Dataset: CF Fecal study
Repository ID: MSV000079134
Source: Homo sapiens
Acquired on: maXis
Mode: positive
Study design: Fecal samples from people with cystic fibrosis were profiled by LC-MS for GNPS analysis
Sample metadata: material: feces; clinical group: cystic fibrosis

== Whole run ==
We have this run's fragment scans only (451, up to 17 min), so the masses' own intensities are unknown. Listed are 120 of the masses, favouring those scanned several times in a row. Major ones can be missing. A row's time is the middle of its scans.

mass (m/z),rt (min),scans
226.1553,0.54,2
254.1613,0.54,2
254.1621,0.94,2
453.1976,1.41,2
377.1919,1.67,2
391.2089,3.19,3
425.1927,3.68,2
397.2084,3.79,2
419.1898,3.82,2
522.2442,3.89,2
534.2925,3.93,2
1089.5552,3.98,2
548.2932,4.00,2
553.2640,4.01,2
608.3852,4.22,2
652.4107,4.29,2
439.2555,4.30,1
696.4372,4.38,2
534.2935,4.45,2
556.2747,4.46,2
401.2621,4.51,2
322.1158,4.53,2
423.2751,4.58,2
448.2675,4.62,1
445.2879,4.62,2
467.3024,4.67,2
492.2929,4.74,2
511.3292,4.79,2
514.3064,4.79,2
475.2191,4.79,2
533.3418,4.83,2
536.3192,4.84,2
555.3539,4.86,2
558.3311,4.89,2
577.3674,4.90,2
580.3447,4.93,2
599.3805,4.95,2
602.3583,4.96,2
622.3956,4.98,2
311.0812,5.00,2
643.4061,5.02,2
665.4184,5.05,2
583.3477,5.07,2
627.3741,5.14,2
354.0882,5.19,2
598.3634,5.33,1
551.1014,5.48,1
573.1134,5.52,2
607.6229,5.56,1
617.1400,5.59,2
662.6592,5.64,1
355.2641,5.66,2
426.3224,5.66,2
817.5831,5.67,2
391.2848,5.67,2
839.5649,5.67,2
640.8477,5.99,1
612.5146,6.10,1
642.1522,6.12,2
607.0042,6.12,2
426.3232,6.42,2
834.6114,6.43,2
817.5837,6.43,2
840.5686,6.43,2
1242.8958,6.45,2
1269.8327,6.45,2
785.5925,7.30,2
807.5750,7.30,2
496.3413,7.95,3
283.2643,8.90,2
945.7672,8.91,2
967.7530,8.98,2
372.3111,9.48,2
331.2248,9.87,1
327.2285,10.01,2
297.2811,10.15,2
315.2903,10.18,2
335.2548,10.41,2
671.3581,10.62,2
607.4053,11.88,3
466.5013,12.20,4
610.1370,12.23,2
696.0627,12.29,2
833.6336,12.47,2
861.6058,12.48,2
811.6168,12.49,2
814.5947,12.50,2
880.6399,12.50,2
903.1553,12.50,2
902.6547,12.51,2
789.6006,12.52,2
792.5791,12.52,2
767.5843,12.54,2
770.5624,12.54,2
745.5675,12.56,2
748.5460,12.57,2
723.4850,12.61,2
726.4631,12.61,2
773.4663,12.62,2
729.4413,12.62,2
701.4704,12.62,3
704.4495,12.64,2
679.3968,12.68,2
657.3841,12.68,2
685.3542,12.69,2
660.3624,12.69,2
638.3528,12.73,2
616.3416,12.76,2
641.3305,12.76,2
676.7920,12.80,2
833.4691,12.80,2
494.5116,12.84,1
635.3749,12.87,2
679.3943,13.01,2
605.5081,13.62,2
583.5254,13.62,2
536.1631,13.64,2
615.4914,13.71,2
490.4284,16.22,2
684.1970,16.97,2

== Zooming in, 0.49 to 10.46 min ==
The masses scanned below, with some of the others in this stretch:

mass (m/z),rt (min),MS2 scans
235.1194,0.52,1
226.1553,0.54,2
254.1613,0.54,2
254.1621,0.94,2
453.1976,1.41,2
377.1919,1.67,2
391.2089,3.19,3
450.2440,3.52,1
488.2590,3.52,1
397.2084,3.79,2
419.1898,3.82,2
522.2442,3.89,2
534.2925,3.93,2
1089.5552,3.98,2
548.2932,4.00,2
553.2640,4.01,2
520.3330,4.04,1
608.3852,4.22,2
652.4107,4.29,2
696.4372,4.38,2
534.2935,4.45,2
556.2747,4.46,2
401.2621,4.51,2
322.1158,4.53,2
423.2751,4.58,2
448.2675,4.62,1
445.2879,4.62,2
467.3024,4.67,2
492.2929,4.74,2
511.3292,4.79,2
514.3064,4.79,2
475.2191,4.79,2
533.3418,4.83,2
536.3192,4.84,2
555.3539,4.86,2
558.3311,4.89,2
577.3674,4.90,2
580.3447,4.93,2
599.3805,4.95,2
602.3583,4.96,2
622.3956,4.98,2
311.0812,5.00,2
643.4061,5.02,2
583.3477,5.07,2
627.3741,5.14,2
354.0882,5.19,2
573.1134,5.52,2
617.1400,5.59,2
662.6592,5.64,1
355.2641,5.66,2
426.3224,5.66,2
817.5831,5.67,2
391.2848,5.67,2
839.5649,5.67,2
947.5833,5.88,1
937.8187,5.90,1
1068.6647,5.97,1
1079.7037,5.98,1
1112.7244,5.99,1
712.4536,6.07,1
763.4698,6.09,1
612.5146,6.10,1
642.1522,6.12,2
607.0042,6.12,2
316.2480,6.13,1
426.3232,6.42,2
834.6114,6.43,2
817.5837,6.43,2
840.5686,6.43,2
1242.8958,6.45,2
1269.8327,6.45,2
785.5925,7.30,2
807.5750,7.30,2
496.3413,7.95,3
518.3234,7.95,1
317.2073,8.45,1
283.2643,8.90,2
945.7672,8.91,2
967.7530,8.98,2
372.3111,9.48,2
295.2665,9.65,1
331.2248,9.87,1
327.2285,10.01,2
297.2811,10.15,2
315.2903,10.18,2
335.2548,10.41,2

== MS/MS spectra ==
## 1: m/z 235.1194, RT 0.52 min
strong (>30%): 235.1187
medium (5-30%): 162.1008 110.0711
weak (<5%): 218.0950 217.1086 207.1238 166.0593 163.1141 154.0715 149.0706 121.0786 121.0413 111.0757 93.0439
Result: Tentative composition C11H15N4O2+. This spectrum alone may not be enough to confirm it.
Candidates for C11H14N4O2 [M+H]+, with the chance of each:
  Cyclo(his-pro), O=C1C(Cc2cnc[nH]2)N=C(O)C2CCCN12 (0.55)
  not listed (0.45)

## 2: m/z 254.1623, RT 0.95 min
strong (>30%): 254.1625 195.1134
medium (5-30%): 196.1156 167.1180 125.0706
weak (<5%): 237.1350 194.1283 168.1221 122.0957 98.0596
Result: Assigned ions: 195.1134 C10H15N2O2+, 167.1180 C9H15N2O+. Tentatively Verpacamide A, NC(N)=NCCCC1NC(=O)C2CCCN2C1=O or a related isomer (C11H19N5O2, [M+H]+).

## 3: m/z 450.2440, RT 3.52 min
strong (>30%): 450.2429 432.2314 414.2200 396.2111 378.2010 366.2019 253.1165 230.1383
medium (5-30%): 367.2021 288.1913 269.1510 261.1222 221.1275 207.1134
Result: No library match. Formula: undetermined. Losses from the precursor: H2O to 432.2314, 2 H2O to 414.2200, 3 H2O to 396.2111, C6H10O5 to 288.1913.

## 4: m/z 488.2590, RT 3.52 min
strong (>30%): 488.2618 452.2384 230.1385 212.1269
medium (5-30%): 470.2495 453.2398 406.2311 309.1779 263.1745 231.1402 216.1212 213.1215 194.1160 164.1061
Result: Peaks explained: 452.2384 C22H34N3O7+, 230.1385 C11H20NO4+, 213.1215 C10H17N2O3+, 212.1269 C11H18NO3+. C22H38N3O9+; most likely C22H37N3O9 as [M+H]+. No structure assigned.
Candidates for C22H37N3O9 [M+H]+, with the chance of each:
  CC(C)CC(NCC(=O)C(O)C(O)C(O)CO)C(=O)N1CCCC1C(=O)N1CCCC1C(=O)O (in silico) (0.11)
  CCC(C)C(NCC(=O)C(O)C(O)C(O)CO)C(=O)N1CCCC1C(=O)N1CCCC1C(=O)O (in silico) (0.05)
  not listed (0.84)

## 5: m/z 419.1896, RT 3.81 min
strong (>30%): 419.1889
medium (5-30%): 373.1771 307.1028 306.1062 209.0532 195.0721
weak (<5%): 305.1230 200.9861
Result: C18H28N4NaO6+; most likely C18H28N4O6 as [M+Na]+. No structure assigned. This ion alone may not settle the call.

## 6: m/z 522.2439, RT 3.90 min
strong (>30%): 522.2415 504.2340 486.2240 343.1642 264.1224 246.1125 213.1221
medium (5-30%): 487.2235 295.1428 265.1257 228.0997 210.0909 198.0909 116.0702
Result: Fragments: 504.2340 C25H34N3O8+, 486.2240 C25H32N3O7+, 343.1642 C19H23N2O4+, 264.1224 C14H18NO4+, 246.1125 C14H16NO3+, 213.1221 C10H17N2O3+. C25H36N3O9+; most likely C25H35N3O9 as [M+H]+. No structure assigned. Likely class: Carboxylic acids and derivatives.
Candidates for C25H35N3O9 [M+H]+, with the chance of each:
  O=C(CNC(Cc1ccccc1)C(=O)N1CCCC1C(=O)N1CCCC1C(=O)O)C(O)C(O)C(O)CO (in silico) (0.14)
  O=C(O)C1CCCN1C(=O)C1CCCN1C(=O)C(Cc1ccccc1)NCC1(O)OC(CO)C(O)C1O (in silico) (0.04)
  not listed (0.82)

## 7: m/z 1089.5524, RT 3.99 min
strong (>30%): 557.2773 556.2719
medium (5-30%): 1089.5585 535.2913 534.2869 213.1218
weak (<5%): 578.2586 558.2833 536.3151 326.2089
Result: Tentative composition C52H78N10NaO14+. This ion alone may not settle the call. Much of the strong signal is not assigned to this ion.

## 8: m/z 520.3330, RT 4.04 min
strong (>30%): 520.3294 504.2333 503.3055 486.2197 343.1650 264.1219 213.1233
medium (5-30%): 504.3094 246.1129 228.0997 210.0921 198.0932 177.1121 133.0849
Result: The ion is C22H50NO12+. This scan alone may not settle the call.

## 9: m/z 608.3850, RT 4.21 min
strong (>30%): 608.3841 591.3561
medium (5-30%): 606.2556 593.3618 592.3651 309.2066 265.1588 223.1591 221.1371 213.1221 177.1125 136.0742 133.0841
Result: Fragments: 591.3561 C26H55O14+, 265.1588 C19H21O+, 177.1125 C8H17O4+. [M+NH4]+ of C26H54O14; best candidate, uncertain: HO-PEG13-OH, OCCOCCOCCOCCOCCOCCOCCOCCOCCOCCOCCOCCOCCO.
Candidates for C26H54O14 [M+NH4]+, with the chance of each:
  HO-PEG13-OH, OCCOCCOCCOCCOCCOCCOCCOCCOCCOCCOCCOCCOCCO (0.65)
  not listed (0.35)

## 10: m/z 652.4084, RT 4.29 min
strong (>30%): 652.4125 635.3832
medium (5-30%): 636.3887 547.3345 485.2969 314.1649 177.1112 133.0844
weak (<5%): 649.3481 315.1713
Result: Fragment formulas: 635.3832 C28H59O15+, 177.1112 C8H17O4+, 133.0844 C6H13O3+. [M+NH4]+ of C28H58O15, probably HO-PEG14-OH, OCCOCCOCCOCCOCCOCCOCCOCCOCCOCCOCCOCCOCCOCCO.
Candidates for C28H58O15 [M+NH4]+, with the chance of each:
  HO-PEG14-OH, OCCOCCOCCOCCOCCOCCOCCOCCOCCOCCOCCOCCOCCOCCO (0.77)
  not listed (0.23)

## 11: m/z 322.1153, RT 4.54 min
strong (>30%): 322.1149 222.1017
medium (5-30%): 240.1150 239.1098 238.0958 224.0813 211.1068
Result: C16H15F3N3O+; most likely C16H14F3N3O as [M+H]+. No structure assigned.

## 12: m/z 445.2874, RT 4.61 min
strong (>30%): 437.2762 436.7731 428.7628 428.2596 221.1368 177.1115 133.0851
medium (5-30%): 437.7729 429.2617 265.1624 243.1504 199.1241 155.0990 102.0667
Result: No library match. Formula: undetermined. Losses from the precursor: NH3 to 428.2596.

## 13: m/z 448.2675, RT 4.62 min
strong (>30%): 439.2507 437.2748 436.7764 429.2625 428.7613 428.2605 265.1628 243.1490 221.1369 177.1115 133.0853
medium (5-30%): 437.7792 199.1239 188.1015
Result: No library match. Formula: undetermined. Losses from the precursor: HF to 428.2605.

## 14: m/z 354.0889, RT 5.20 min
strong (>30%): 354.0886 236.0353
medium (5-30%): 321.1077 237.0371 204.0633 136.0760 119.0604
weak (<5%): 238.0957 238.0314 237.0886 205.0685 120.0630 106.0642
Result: Assigned ions: 236.0353 C9H9F3NOS+, 205.0685 C12H13OS+, 136.0760 C8H10NO+, 106.0642 C7H8N+. [M+H]+ of C16H14F3N3OS, probably Cc1c(OCC(F)(F)F)ccnc1CSc1nc2ccccc2[nH]1.
Candidates for C16H14F3N3OS [M+H]+, with the chance of each:
  Cc1c(OCC(F)(F)F)ccnc1CSc1nc2ccccc2[nH]1 (0.81)
  not listed (0.19)

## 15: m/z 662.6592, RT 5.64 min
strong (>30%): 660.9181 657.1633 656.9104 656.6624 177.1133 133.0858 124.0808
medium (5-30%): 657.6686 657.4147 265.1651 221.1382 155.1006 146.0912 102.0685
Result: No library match. Formula: undetermined. Small ions: 146.0912 C5H12N3O2+.

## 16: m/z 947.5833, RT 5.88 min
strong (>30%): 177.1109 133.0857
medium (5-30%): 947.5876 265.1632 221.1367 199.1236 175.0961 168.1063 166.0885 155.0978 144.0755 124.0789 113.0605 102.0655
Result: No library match. Formula: undetermined. Small ions: 144.0755 C5H10N3O2+, 113.0605 C6H9O2+.

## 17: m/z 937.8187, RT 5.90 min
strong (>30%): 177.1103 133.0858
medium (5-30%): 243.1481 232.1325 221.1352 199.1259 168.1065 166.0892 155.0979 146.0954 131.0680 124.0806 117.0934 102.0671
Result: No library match. Formula: undetermined.

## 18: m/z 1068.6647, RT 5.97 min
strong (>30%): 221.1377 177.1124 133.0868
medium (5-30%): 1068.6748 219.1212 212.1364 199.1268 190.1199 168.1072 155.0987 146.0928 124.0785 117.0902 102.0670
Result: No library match. Formula: undetermined.

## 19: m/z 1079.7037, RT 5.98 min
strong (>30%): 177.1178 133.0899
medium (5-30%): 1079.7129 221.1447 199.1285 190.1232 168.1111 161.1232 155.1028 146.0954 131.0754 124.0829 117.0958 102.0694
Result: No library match. Formula: undetermined. Small ions: 146.0954 C10H12N+.

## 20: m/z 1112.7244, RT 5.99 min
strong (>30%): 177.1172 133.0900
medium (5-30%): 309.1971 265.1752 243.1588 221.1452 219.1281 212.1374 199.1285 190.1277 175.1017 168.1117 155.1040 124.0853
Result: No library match. Formula: undetermined.

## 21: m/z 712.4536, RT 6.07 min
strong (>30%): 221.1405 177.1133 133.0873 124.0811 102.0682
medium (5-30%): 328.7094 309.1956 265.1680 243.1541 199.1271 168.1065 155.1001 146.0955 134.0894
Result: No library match. Formula: undetermined. Small ions: 146.0955 C10H12N+.

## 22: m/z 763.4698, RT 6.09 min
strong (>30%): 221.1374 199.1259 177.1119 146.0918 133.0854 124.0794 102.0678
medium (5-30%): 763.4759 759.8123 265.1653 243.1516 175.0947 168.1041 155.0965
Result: Assigned product ions: 177.1119 C8H17O4+, 133.0854 C6H13O3+. Tentative composition C35H71O17+.
Candidates, with the chance of each:
  COCCOCCOCCOCCOCCOCCOCCOCCOCCOCCOCCOCCOCCOCCOCCOCCOCCO as [M+H-H2O]+ (0.15)
  C=CCOCCOCCOCCOCCOCCOCCOCCOCCOCCOCCOCCOCCOCCOCCOCCOCCO as [M+H]+ (0.06)
  CC(C)(C)OC(=O)CCOCCOCCOCCOCCOCCOCCOCCOCCOCCOCCOCCOCCOCCOCCO as [M+H]+ (0.05)
  not listed (0.74)

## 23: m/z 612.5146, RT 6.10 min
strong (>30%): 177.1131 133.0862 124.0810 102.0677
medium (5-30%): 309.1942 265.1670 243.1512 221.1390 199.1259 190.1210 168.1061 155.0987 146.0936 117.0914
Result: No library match. Formula: undetermined. Small ions: 133.0862 C6H13O3+, 117.0914 C6H13O2+. Possible markers: 133.0862 (polyethylene glycol unit).

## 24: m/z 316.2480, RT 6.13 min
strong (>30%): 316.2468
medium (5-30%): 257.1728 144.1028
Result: The ion is C17H34NO4+.

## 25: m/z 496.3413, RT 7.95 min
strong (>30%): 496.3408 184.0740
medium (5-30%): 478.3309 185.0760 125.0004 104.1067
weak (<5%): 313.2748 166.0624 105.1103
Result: Fragment formulas: 478.3309 C24H49NO6P+, 125.0004 C2H6O4P+, 104.1067 C5H14NO+. Level 3: LPC 16:0 | C24H50NO7P | [M+H]+.

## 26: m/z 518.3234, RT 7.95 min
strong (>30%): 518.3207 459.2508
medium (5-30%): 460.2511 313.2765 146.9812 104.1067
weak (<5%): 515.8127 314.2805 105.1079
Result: Appears at about the same time as scan 25, and the two masses fit one molecule, C24H50NO7P, as [M+H]+ there and [M+Na]+ here. So this ion is probably C24H50NNaO7P+.

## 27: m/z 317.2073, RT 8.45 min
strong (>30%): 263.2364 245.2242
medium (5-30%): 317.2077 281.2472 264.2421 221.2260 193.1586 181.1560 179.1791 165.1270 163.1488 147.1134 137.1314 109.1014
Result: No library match. Formula: undetermined. Small ions: 163.1488 C12H19+, 109.1014 C8H13+.

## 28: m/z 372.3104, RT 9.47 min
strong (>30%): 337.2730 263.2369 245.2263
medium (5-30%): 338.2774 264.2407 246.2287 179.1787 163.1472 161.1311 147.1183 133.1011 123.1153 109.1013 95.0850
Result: Fragments: 337.2730 C21H37O3+, 263.2369 C18H31O+, 245.2263 C18H29+. C21H42NO4+; most likely C21H38O4 as [M+NH4]+. No structure assigned.

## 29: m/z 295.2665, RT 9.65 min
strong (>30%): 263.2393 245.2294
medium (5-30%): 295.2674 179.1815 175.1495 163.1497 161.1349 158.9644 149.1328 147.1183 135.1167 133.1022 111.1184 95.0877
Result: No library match. Formula: undetermined. Losses from the precursor: CH4O to 263.2393.

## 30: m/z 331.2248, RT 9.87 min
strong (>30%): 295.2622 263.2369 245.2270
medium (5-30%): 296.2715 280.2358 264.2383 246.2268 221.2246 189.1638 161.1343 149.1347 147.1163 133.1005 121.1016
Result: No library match. Formula: undetermined. Small ions: 147.1163 C11H15+, 133.1005 C10H13+, 121.1016 C9H13+.

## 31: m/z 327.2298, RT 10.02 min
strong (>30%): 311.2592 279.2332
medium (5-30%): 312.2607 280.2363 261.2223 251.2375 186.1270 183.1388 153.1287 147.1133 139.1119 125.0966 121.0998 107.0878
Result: Fragments: 279.2332 C18H31O2+, 261.2223 C18H29O+. Tentative composition C20H32NaO2+.
Candidates for C20H32O2 [M+Na]+, with the chance of each:
  mestanolone, CC12CCC(=O)CC1CCC1C2CCC2(C)C1CCC2(C)O (0.38)
  13-Epi-2-oxo-kolavelool, C=CC(C)(O)CCC1(C)C(C)CCC2(C)C(C)=CC(=O)CC21 (0.06)
  not listed (0.56)

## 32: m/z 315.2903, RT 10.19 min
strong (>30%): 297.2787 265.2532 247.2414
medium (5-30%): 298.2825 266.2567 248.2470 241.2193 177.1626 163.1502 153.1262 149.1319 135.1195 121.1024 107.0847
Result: Fragments: 297.2787 C19H37O2+, 265.2532 C18H33O+. C19H39O3+; most likely C19H38O3 as [M+H]+. No structure assigned.
Candidates for C19H38O3 [M+H]+, with the chance of each:
  methyl 10-hydroxyoctadecanoate, CCCCCCCCC(O)CCCCCCCCC(=O)OC (0.15)
  methyl 11-hydroxyoctadecanoate, CCCCCCCC(O)CCCCCCCCCC(=O)OC (0.11)
  Methyl 12-hydroxyoctadecanoate, CCCCCCC(O)CCCCCCCCCCC(=O)OC (0.09)
  methyl 13-hydroxyoctadecanoate, CCCCCC(O)CCCCCCCCCCCC(=O)OC (0.09)
  methyl (9R)-9-hydroxyoctadecanoate, CCCCCCCCCC(O)CCCCCCCC(=O)OC (0.09)
  not listed (0.47)

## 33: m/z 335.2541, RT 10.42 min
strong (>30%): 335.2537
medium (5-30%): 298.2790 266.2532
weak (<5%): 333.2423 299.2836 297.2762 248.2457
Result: The ion is C19H36NaO3+. This ion alone may not settle the call.

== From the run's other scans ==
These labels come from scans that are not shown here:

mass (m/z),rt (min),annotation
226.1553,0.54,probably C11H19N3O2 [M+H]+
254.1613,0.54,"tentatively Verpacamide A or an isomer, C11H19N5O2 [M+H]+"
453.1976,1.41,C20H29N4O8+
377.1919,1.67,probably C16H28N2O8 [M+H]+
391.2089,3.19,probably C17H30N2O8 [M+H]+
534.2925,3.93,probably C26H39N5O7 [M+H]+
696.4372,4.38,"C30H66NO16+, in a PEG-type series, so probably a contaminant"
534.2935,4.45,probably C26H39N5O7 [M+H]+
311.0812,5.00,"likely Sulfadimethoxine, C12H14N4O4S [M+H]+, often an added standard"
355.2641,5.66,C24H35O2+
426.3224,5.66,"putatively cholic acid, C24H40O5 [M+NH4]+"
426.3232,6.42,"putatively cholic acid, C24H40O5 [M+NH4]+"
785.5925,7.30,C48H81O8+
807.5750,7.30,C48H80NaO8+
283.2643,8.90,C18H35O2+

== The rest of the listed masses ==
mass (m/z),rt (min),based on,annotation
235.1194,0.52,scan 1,tentatively C11H15N4O2+
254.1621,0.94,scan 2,"tentatively Verpacamide A or an isomer, C11H19N5O2 [M+H]+"
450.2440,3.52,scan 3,not assigned
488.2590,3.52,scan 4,probably C22H37N3O9 [M+H]+
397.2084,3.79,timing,probably [M+H]+ of the molecule that gives 419.1898 (C18H28N4O6)
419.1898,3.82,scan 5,probably C18H28N4O6 [M+Na]+
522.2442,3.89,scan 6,probably C25H35N3O9 [M+H]+
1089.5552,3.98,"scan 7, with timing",probably [2M+Na]+ of the molecule that gives 534.2925 (C26H39N5O7)
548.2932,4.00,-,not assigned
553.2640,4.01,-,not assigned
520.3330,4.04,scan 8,"probably C22H50NO12+, in a PEG-type series, so probably a contaminant"
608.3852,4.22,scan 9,"tentatively HO-PEG13-OH, C26H54O14 [M+NH4]+, usually a lab contaminant"
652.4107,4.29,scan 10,"likely HO-PEG14-OH, C28H58O15 [M+NH4]+, usually a lab contaminant"
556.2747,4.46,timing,probably [M+Na]+ of the molecule that gives 534.2935 (C26H39N5O7)
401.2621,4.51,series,"probably an ethoxylated polymer, in a series with steps of C2H4O"
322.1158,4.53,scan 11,probably C16H14F3N3O [M+H]+
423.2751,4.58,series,"probably an ethoxylated polymer, in a series with steps of C2H4O"
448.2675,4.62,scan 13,not assigned
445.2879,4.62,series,"probably an ethoxylated polymer, in a series with steps of C2H4O"
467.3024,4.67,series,"probably an ethoxylated polymer, in a series with steps of C2H4O"
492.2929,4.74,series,"probably an ethoxylated polymer, in a series with steps of C2H4O"
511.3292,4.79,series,"probably an ethoxylated polymer, in a series with steps of C2H4O"
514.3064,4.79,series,"probably an ethoxylated polymer, in a series with steps of C2H4O"
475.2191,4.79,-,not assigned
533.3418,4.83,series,"probably an ethoxylated polymer, in a series with steps of C2H4O"
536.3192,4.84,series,"probably an ethoxylated polymer, in a series with steps of C2H4O"
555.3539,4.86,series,"probably an ethoxylated polymer, in a series with steps of C2H4O"
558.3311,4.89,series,"probably an ethoxylated polymer, in a series with steps of C2H4O"
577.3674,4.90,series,"probably an ethoxylated polymer, in a series with steps of C2H4O"
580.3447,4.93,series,"probably an ethoxylated polymer, in a series with steps of C2H4O"
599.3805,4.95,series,"probably an ethoxylated polymer, in a series with steps of C2H4O"
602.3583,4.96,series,"probably an ethoxylated polymer, in a series with steps of C2H4O"
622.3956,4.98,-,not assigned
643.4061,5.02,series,"probably an ethoxylated polymer, in a series with steps of C2H4O"
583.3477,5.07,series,"probably an ethoxylated polymer, in a series with steps of C2H4O"
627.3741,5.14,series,"probably an ethoxylated polymer, in a series with steps of C2H4O"
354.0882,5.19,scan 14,"likely Cc1c(OCC(F)(F)F)ccnc1CSc1nc2ccccc2[nH]1, C16H14F3N3OS [M+H]+"
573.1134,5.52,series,"probably an ethoxylated polymer, in a series with steps of C2H4O"
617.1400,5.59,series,"probably an ethoxylated polymer, in a series with steps of C2H4O"
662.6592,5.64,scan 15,not assigned
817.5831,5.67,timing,probably [2M+H]+ of the molecule that gives 426.3224 (putatively cholic acid)
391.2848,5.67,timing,probably [M+H-H2O]+ of the molecule that gives 426.3224 (putatively cholic acid)
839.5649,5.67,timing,probably [2M+Na]+ of the molecule that gives 426.3224 (putatively cholic acid)
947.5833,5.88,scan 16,not assigned
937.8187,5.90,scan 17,not assigned
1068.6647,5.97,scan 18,not assigned
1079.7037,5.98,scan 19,not assigned
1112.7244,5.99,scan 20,not assigned
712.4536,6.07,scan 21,not assigned
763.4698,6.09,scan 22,tentatively C35H71O17+
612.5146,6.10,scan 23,not assigned
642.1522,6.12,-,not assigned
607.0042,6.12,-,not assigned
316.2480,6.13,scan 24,C17H34NO4+
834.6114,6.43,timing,probably [2M+NH4]+ of the molecule that gives 426.3232 (putatively cholic acid)
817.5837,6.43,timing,probably [2M+H]+ of the molecule that gives 426.3232 (putatively cholic acid)
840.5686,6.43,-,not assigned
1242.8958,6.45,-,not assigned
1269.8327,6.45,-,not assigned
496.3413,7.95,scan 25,"LPC 16:0, C24H50NO7P [M+H]+"
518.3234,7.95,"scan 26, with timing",probably [M+Na]+ of the molecule that gives 496.3413 (LPC 16:0)
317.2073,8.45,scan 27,not assigned
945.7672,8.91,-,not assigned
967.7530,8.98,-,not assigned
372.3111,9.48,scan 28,probably C21H38O4 [M+NH4]+
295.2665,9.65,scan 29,not assigned
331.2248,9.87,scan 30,not assigned
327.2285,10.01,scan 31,tentatively C20H32NaO2+
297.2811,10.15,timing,probably [M+H-H2O]+ of the molecule that gives 315.2903 (C19H38O3)
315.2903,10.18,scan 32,probably C19H38O3 [M+H]+
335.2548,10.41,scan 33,probably C19H36NaO3+

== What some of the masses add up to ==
- At 3.82 min, 2 masses probably come from one molecule, C18H28N4O6: 419.1898 [M+Na]+ and 397.2084 [M+H]+.
- At 3.93 min, 2 masses probably come from one molecule, C26H39N5O7: 534.2925 [M+H]+ and 1089.5552 [2M+Na]+.
- At 4.45 min, 2 masses probably come from one molecule, C26H39N5O7: 534.2935 [M+H]+ and 556.2747 [M+Na]+.
- At 5.66 min, 4 masses probably come from one molecule, putatively cholic acid (C24H40O5): 426.3224 [M+NH4]+, 391.2848 [M+H-H2O]+, 817.5831 [2M+H]+ and 839.5649 [2M+Na]+.
- At 6.42 min, 3 masses probably come from one molecule, putatively cholic acid (C24H40O5): 426.3232 [M+NH4]+, 817.5837 [2M+H]+ and 834.6114 [2M+NH4]+.
- At 7.95 min, 2 masses probably come from one molecule, LPC 16:0 (C24H50NO7P): 496.3413 [M+H]+ and 518.3234 [M+Na]+.
- At 10.18 min, 2 masses probably come from one molecule, C19H38O3: 315.2903 [M+H]+ and 297.2811 [M+H-H2O]+.